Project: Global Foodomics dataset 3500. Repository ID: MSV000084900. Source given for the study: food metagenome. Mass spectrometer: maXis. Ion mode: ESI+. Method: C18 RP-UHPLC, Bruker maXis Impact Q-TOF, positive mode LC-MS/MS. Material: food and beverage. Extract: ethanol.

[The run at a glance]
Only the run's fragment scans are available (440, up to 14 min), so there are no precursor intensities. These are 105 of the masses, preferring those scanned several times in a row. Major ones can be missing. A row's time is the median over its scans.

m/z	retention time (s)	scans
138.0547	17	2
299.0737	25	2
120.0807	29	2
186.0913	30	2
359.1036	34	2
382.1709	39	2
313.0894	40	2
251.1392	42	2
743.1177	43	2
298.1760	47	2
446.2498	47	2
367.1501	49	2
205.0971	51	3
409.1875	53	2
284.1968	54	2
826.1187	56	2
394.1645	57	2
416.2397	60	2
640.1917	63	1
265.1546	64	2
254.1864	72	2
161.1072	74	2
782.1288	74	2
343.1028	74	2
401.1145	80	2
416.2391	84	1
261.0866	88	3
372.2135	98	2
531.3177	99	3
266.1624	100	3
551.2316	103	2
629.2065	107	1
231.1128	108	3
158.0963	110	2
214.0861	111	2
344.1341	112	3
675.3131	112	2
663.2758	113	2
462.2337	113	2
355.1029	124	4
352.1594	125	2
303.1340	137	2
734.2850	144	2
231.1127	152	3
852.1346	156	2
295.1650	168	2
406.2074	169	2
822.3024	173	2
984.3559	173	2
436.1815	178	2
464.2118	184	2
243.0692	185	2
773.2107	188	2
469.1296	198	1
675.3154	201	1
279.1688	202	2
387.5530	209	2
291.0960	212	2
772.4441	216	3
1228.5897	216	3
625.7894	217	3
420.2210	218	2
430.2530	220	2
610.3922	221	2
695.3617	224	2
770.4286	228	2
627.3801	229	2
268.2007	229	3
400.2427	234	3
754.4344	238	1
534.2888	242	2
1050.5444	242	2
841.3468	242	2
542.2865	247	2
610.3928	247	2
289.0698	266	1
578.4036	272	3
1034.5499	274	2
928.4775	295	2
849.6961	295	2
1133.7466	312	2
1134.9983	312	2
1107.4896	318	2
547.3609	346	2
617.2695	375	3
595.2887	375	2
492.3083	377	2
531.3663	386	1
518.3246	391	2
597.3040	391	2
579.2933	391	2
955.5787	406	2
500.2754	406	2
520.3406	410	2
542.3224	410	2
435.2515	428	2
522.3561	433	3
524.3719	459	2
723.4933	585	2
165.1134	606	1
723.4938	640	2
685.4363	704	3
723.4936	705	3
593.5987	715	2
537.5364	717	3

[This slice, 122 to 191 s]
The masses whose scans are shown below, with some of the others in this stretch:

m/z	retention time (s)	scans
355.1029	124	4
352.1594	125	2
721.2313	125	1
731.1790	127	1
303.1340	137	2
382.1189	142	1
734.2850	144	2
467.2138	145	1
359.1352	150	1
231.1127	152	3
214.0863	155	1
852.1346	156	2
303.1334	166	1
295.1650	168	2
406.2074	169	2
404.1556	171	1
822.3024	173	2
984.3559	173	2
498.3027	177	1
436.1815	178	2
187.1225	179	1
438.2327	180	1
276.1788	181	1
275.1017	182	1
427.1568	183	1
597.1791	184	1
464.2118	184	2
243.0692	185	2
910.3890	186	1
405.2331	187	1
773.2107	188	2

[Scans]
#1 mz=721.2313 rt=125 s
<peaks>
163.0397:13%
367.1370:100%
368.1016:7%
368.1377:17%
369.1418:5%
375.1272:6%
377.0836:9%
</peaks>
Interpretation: Likely formula C32H42O17 ([M+Na]+, ion C32H42NaO17+). Confidence 0.95.
Assigned peaks: 377.0836 C16H18NaO9+ | 163.0397 C9H7O3+

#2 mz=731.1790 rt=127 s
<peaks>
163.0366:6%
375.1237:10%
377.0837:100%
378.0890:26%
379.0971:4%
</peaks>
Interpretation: Ion formula probably C32H36NaO18+. Confidence 0.83.
Assigned peaks: 379.0971 C25H15O4+ | 377.0837 C16H18NaO9+ | 375.1237 C23H19O5+ | 163.0366 C7H8NaO3+

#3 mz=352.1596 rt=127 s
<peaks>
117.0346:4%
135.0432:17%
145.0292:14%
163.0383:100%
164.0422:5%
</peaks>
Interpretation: Likely formula C14H22O9 ([M+NH4]+, ion C14H26NO9+). Another ion of the same compound would help confirm this. Confidence 0.81.
Assigned peaks: 163.0383 C9H7O3+ | 145.0292 C9H5O2+ | 135.0432 C8H7O2+

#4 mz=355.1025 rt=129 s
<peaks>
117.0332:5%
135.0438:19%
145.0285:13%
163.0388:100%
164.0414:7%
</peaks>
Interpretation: [M+H]+ of Chlorogenic Acid (C16H18O9); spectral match. O=C(C=Cc1ccc(O)c(O)c1)OC1CC(O)(C(=O)O)CC(O)C1O Ambiguous: Cryptochlorogenic acid (O=C(C=Cc1ccc(O)c(O)c1)OC1C(O)CC(O)(C(=O)O)CC1O) fits too. Compound class: Organooxygen compounds.
Assigned peaks: 163.0388 C9H7O3+ | 145.0285 C9H5O2+ | 135.0438 C8H7O2+ | 117.0332 C8H5O+

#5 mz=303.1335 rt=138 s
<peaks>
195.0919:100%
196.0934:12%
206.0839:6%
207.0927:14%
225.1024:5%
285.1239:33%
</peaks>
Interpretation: [M+H]+ of C16H18N2O4; best candidate, uncertain: Aspergillspin B, OCC(O)C(O)CC(O)c1nccc2c1[nH]c1ccccc12. Confidence 0.63. Class: Harmala alkaloids.
Assigned peaks: 285.1239 C16H17N2O3+ (H2O lost) | 225.1024 C14H13N2O+ (C2H6O3 lost) | 195.0919 C13H11N2+
Structure candidates for C16H18N2O4 [M+H]+, most likely first: Aspergillspin B, OCC(O)C(O)CC(O)c1nccc2c1[nH]c1ccccc12 63% | not listed 37%

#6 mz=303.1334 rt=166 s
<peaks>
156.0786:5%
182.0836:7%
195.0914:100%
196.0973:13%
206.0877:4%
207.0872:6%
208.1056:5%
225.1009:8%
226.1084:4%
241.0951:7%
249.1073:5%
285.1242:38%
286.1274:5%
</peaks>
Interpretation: [M+H]+ of C16H18N2O4; best candidate, uncertain: Aspergillspin B, OCC(O)C(O)CC(O)c1nccc2c1[nH]c1ccccc12. Confidence 0.62. Class: Harmala alkaloids.
Assigned peaks: 285.1242 C16H17N2O3+ (H2O lost) | 226.1084 C11H16NO4+ (C5H3N lost) | 225.1009 C14H13N2O+ (C2H6O3 lost) | 195.0914 C13H11N2+
Structure candidates for C16H18N2O4 [M+H]+, most likely first: Aspergillspin B, OCC(O)C(O)CC(O)c1nccc2c1[nH]c1ccccc12 62% | not listed 38%

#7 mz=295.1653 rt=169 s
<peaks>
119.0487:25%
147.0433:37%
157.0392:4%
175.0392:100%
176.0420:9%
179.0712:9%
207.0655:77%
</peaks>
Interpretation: The ion is C15H23N2O4+. Confidence 0.99.
Assigned peaks: 207.0655 C11H11O4+ (C4H12N2 lost) | 157.0392 C9H5N2O+ | 147.0433 C9H7O2+ | 119.0487 C8H7O+

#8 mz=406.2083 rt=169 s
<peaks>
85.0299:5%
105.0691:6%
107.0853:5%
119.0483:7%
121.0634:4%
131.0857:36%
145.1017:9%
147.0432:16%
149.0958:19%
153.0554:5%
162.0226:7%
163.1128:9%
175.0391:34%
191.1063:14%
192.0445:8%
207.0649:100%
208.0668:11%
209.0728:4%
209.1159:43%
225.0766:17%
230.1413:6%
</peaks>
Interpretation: Likely formula C18H28O9 ([M+NH4]+, ion C18H32NO9+). Confidence 0.97. Class: Fatty Acyls.
Assigned peaks: 209.1159 C12H17O3+ | 207.0649 C11H11O4+ | 191.1063 C12H15O2+ | 175.0391 C10H7O3+ | 153.0554 C8H9O3+ | 149.0958 C10H13O+ | 147.0432 C9H7O2+ | 145.1017 C11H13+ | 131.0857 C10H11+ | 119.0483 C8H7O+ | 107.0853 C8H11+ | 105.0691 C8H9+
Structure candidates for C18H28O9 [M+NH4]+, most likely first: CC=CC(CC1C(=O)CCC1CC(=O)O)OC1OC(CO)C(O)C(O)C1O 6% | O=C(O)CC1CCC(=O)C1CCC=CCOC1OC(CO)C(O)C(O)C1O 6% | beta-Glucopyranosyl-11-hydroxyjasmonic acid, CC(C=CCC1C(=O)CCC1CC(=O)O)OC1OC(CO)C(O)C(O)C1O 4% | O=C(O)CC1CCC(=O)C1CC=CCCOC1C(CO)OC(O)C(O)C1O 4% | not listed 80%

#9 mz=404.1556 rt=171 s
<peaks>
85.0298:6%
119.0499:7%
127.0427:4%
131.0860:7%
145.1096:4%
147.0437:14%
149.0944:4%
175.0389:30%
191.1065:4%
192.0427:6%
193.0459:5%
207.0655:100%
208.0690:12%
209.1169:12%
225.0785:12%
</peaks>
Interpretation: [M+NH4]+ of C17H22O10; a weak lead is Sinapic acid O-glucoside, COc1cc(C=CC(=O)O)cc(OC)c1OC1OC(CO)C(O)C(O)C1O or something close to it. Confidence 0.52.
Assigned peaks: 225.0785 C14H11NO2+• | 209.1169 C12H17O3+ | 207.0655 C11H11O4+ | 191.1065 C12H15O2+ | 175.0389 C10H7O3+ | 147.0437 C9H7O2+ | 131.0860 C10H11+ | 119.0499 C8H7O+
Structure candidates for C17H22O10 [M+NH4]+, most likely first: Sinapic acid O-glucoside, COc1cc(C=CC(=O)O)cc(OC)c1OC1OC(CO)C(O)C(O)C1O 44% | Sinapoylhexoside, COc1cc(C=CC(=O)OC2OC(CO)C(O)C(O)C2O)cc(OC)c1O 40% | not listed 16%

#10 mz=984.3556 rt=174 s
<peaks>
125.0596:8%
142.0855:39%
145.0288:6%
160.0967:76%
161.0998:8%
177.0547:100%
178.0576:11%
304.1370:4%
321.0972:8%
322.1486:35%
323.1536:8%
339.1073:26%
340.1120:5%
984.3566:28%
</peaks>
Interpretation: Small ions: 160.0967 C7H14NO3+, 125.0596 C7H9O2+.

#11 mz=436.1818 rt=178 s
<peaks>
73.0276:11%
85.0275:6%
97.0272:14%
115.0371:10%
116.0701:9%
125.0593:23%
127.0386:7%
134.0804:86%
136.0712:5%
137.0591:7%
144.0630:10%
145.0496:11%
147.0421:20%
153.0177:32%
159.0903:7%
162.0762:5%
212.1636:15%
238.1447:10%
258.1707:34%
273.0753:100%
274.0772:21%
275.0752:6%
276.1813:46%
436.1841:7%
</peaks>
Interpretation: Ion formula probably C18H30NO11+. Another ion of the same compound would help confirm this. Confidence 0.89.
Assigned peaks: 436.1841 C18H30NO11+ precursor | 276.1813 C13H26NO5+ | 275.0752 C11H15O8+ | 273.0753 C15H13O5+ | 258.1707 C13H24NO4+ | 238.1447 C13H20NO3+ | 212.1636 C12H22NO2+ | 162.0762 C6H12NO4+ | 153.0177 C7H5O4+ | 145.0496 C6H9O4+ | 137.0591 C8H9O2+ | 127.0386 C6H7O3+ | 125.0593 C7H9O2+ | 85.0275 C4H5O2+ | 73.0276 C3H5O2+

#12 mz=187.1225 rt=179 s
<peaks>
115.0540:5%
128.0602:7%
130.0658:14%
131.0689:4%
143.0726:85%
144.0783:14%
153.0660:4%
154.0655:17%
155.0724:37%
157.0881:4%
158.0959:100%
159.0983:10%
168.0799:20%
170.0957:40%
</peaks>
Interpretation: [M+H]+ of C12H14N2; best candidate, uncertain: Tetrahydroharman, CC1NCCc2c1[nH]c1ccccc21. Confidence 0.63.
Assigned peaks: 170.0957 C12H12N+ (NH3 lost) | 158.0959 C11H12N+ (CH3N lost) | 155.0724 C11H9N+• | 143.0726 C10H9N+• | 130.0658 C9H8N+ (C3H7N lost) | 115.0540 C9H7+ (C3H8N2 lost)
Structure candidates for C12H14N2 [M+H]+, most likely first: Tetrahydroharman, CC1NCCc2c1[nH]c1ccccc21 63% | 1-methyl-2,3,4,5-tetrahydro-1H-pyrido[4,3-b]indole, CC1NCCc2[nH]c3ccccc3c21 6% | not listed 31%

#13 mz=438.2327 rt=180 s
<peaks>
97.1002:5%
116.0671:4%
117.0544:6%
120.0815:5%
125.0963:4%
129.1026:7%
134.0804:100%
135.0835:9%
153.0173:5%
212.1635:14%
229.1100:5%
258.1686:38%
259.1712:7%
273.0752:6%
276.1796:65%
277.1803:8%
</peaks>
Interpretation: Ion formula probably C19H36NO10+. Confidence 0.82. Class: Fatty Acyls.
Assigned peaks: 276.1796 C13H26NO5+ | 258.1686 C13H24NO4+ | 212.1635 C12H22NO2+ | 153.0173 C7H5O4+ | 134.0804 C5H12NO3+ | 125.0963 C8H13O+ | 120.0815 C8H10N+ | 117.0544 C5H9O3+ | 97.1002 C7H13+

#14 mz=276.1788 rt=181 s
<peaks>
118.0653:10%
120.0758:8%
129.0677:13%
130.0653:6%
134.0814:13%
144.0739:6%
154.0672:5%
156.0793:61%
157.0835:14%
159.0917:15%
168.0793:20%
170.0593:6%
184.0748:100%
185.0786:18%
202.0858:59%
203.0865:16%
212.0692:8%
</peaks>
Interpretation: Small ions: 134.0814 C5H12NO3+, 130.0653 C9H8N+, 118.0653 C8H8N+.

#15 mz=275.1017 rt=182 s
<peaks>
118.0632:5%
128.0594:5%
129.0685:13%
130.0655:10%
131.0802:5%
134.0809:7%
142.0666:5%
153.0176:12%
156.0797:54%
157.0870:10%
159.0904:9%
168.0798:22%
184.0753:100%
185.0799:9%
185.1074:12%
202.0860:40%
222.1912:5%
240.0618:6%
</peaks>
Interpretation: Small ions: 134.0809 C5H12NO3+, 130.0655 C9H8N+.

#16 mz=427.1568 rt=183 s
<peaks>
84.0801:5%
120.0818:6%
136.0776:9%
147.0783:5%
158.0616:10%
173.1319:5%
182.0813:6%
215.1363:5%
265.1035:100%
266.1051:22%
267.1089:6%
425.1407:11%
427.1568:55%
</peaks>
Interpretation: Ion formula probably C18H28NaO10+. This scan alone may not settle the call. Confidence 0.69.
Assigned peaks: 427.1568 C18H28NaO10+ precursor | 265.1035 C12H18NaO5+ | 173.1319 C13H17+ | 147.0783 C8H12NaO+

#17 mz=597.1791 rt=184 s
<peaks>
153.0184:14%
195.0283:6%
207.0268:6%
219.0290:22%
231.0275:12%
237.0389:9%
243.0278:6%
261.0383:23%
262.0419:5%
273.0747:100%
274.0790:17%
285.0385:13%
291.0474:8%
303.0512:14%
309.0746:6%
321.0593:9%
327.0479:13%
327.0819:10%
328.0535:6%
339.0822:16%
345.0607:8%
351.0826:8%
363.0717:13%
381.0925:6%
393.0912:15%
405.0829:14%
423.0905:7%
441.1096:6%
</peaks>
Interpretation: Likely formula C27H32O15 ([M+H]+, ion C27H33O15+). Confidence 0.79.
Assigned peaks: 423.0905 C19H19O11+ | 405.0829 C19H17O10+ | 363.0717 C17H15O9+ | 345.0607 C17H13O8+ | 327.0479 C17H11O7+ | 321.0593 C15H13O8+ | 309.0746 C18H13O5+ | 303.0512 C15H11O7+ | 285.0385 C15H9O6+ | 273.0747 C15H13O5+ | 261.0383 C13H9O6+ | 243.0278 C13H7O5+ | 237.0389 C11H9O6+ | 231.0275 C12H7O5+ | 219.0290 C11H7O5+ | 195.0283 C9H7O5+ | 153.0184 C7H5O4+

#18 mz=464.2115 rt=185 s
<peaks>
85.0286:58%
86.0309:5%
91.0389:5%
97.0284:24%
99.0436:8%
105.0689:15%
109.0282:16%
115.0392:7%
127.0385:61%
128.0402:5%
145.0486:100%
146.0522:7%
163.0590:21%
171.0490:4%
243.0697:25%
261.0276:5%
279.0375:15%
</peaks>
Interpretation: The ion is C20H34NO11+. Confidence 0.99. Class: Organooxygen compounds.
Assigned peaks: 243.0697 C7H15O9+ | 171.0490 C4H11O7+ | 163.0590 C6H11O5+ | 145.0486 C6H9O4+ | 127.0385 C6H7O3+ | 115.0392 C5H7O3+ | 109.0282 C6H5O2+ | 105.0689 C8H9+ | 99.0436 C5H7O2+ | 97.0284 C5H5O2+ | 91.0389 C3H7O3+ | 85.0286 C4H5O2+

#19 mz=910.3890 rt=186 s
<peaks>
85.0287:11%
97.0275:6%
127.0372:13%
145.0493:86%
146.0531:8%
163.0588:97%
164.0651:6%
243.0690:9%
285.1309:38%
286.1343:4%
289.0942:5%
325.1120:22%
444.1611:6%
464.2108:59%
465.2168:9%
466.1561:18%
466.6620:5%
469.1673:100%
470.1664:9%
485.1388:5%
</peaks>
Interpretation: Likely formula C20H30O11 ([2M+NH4]+, ion C40H64NO22+). Another ion of the same compound would help confirm this. Confidence 0.78.
Assigned peaks: 485.1388 C32H21O5+ | 470.1664 C21H28NO11+ | 469.1673 C32H23NO3+• | 464.2108 C20H34NO11+ | 444.1611 C30H22NO3+ | 325.1120 C12H21O10+ | 145.0493 C6H9O4+ | 97.0275 C5H5O2+ | 85.0287 C4H5O2+

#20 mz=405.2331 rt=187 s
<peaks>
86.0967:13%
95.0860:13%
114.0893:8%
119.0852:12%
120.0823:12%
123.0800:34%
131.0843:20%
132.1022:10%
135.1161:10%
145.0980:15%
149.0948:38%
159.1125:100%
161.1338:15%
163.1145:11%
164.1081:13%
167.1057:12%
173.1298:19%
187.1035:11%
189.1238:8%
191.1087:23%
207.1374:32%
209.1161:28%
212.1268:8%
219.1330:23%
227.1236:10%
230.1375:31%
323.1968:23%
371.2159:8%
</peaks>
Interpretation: Likely formula C17H32N4O7 ([M+H]+, ion C17H33N4O7+). This scan alone may not settle the call. Confidence 0.82.
Assigned peaks: 227.1236 C7H19N2O6+ | 219.1330 C9H19N2O4+ | 209.1161 C12H17O3+ | 207.1374 C13H19O2+ | 189.1238 C8H17N2O3+ | 167.1057 C10H15O2+ | 159.1125 C7H15N2O2+ | 149.0948 C8H11N3+• | 145.0980 C6H13N2O2+ | 135.1161 C10H15+ | 132.1022 C6H14NO2+ | 123.0800 C8H11O+ | 119.0852 C9H11+ | 95.0860 C7H11+ | 86.0967 C5H12N+

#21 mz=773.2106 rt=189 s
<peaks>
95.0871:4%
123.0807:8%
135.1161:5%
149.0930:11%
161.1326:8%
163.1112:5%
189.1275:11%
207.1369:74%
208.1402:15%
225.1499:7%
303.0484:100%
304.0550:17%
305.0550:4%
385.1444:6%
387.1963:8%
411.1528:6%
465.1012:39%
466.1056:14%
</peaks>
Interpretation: [M+H]+ of C33H40O21; a weak lead is quercetin-3-O-glc-1-3-rham-1-6-glucoside, CC1OC(OCC2OC(Oc3c(-c4ccc(O)c(O)c4)oc4cc(O)cc(O)c4c3=O)C(O)C(O)C2O)C(O)C(OC2OC(CO)C(O)C(O)C2O)C1O or something close to it. Confidence 0.63. Class: Flavonoids. This scan alone may not settle the call.
Assigned peaks: 465.1012 C21H21O12+ | 387.1963 C26H27O3+ | 385.1444 C25H21O4+ | 303.0484 C15H11O7+ | 207.1369 C13H19O2+ | 189.1275 C13H17O+ | 163.1112 C11H15O+ | 161.1326 C12H17+ | 135.1161 C10H15+ | 123.0807 C8H11O+

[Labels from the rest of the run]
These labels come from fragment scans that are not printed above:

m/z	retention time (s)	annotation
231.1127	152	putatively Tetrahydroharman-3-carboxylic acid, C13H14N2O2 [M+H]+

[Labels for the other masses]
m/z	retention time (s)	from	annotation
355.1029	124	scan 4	putatively Chlorogenic Acid or an isomer, C16H18O9 [M+H]+
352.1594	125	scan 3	probably C14H22O9 [M+NH4]+
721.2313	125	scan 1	probably C32H42O17 [M+Na]+
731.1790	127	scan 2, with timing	probably [2M+Na]+ of the molecule that gives 355.1029 (putatively Chlorogenic Acid or an isomer)
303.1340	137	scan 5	tentatively Aspergillspin B, C16H18N2O4 [M+H]+
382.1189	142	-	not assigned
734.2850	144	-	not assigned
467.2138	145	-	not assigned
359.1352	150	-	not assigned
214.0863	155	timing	probably [M+H-NH3]+ of the molecule that gives 231.1127 (putatively Tetrahydroharman-3-carboxylic acid)
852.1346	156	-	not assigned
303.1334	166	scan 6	tentatively Aspergillspin B, C16H18N2O4 [M+H]+
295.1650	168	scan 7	C15H23N2O4+
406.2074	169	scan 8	probably C18H28O9 [M+NH4]+
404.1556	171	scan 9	tentatively Sinapic acid O-glucoside or an isomer, C17H22O10 [M+NH4]+
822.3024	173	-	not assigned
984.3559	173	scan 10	not assigned
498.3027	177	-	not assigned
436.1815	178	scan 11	tentatively C18H30NO11+
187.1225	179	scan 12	tentatively Tetrahydroharman, C12H14N2 [M+H]+
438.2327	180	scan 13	tentatively C19H36NO10+
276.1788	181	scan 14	not assigned
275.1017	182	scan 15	not assigned
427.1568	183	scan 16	tentatively C18H28NaO10+
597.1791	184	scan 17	probably C27H32O15 [M+H]+
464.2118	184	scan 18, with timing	probably [M+NH4]+ of the molecule that gives 910.3890 (C20H30O11)
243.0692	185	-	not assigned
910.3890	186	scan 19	probably C20H30O11 [2M+NH4]+
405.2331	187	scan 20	probably C17H32N4O7 [M+H]+
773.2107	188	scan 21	tentatively quercetin-3-O-glc-1-3-rham-1-6-glucoside or an isomer, C33H40O21 [M+H]+

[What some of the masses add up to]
- At 124 s, 2 masses probably come from one molecule, putatively Chlorogenic Acid or an isomer (C16H18O9): 355.1029 [M+H]+ and 731.1790 [2M+Na]+.
- At 152 s, 2 masses probably come from one molecule, putatively Tetrahydroharman-3-carboxylic acid (C13H14N2O2): 231.1127 [M+H]+ and 214.0863 [M+H-NH3]+.
- At 186 s, 2 masses probably come from one molecule, C20H30O11: 910.3890 [2M+NH4]+ and 464.2118 [M+NH4]+.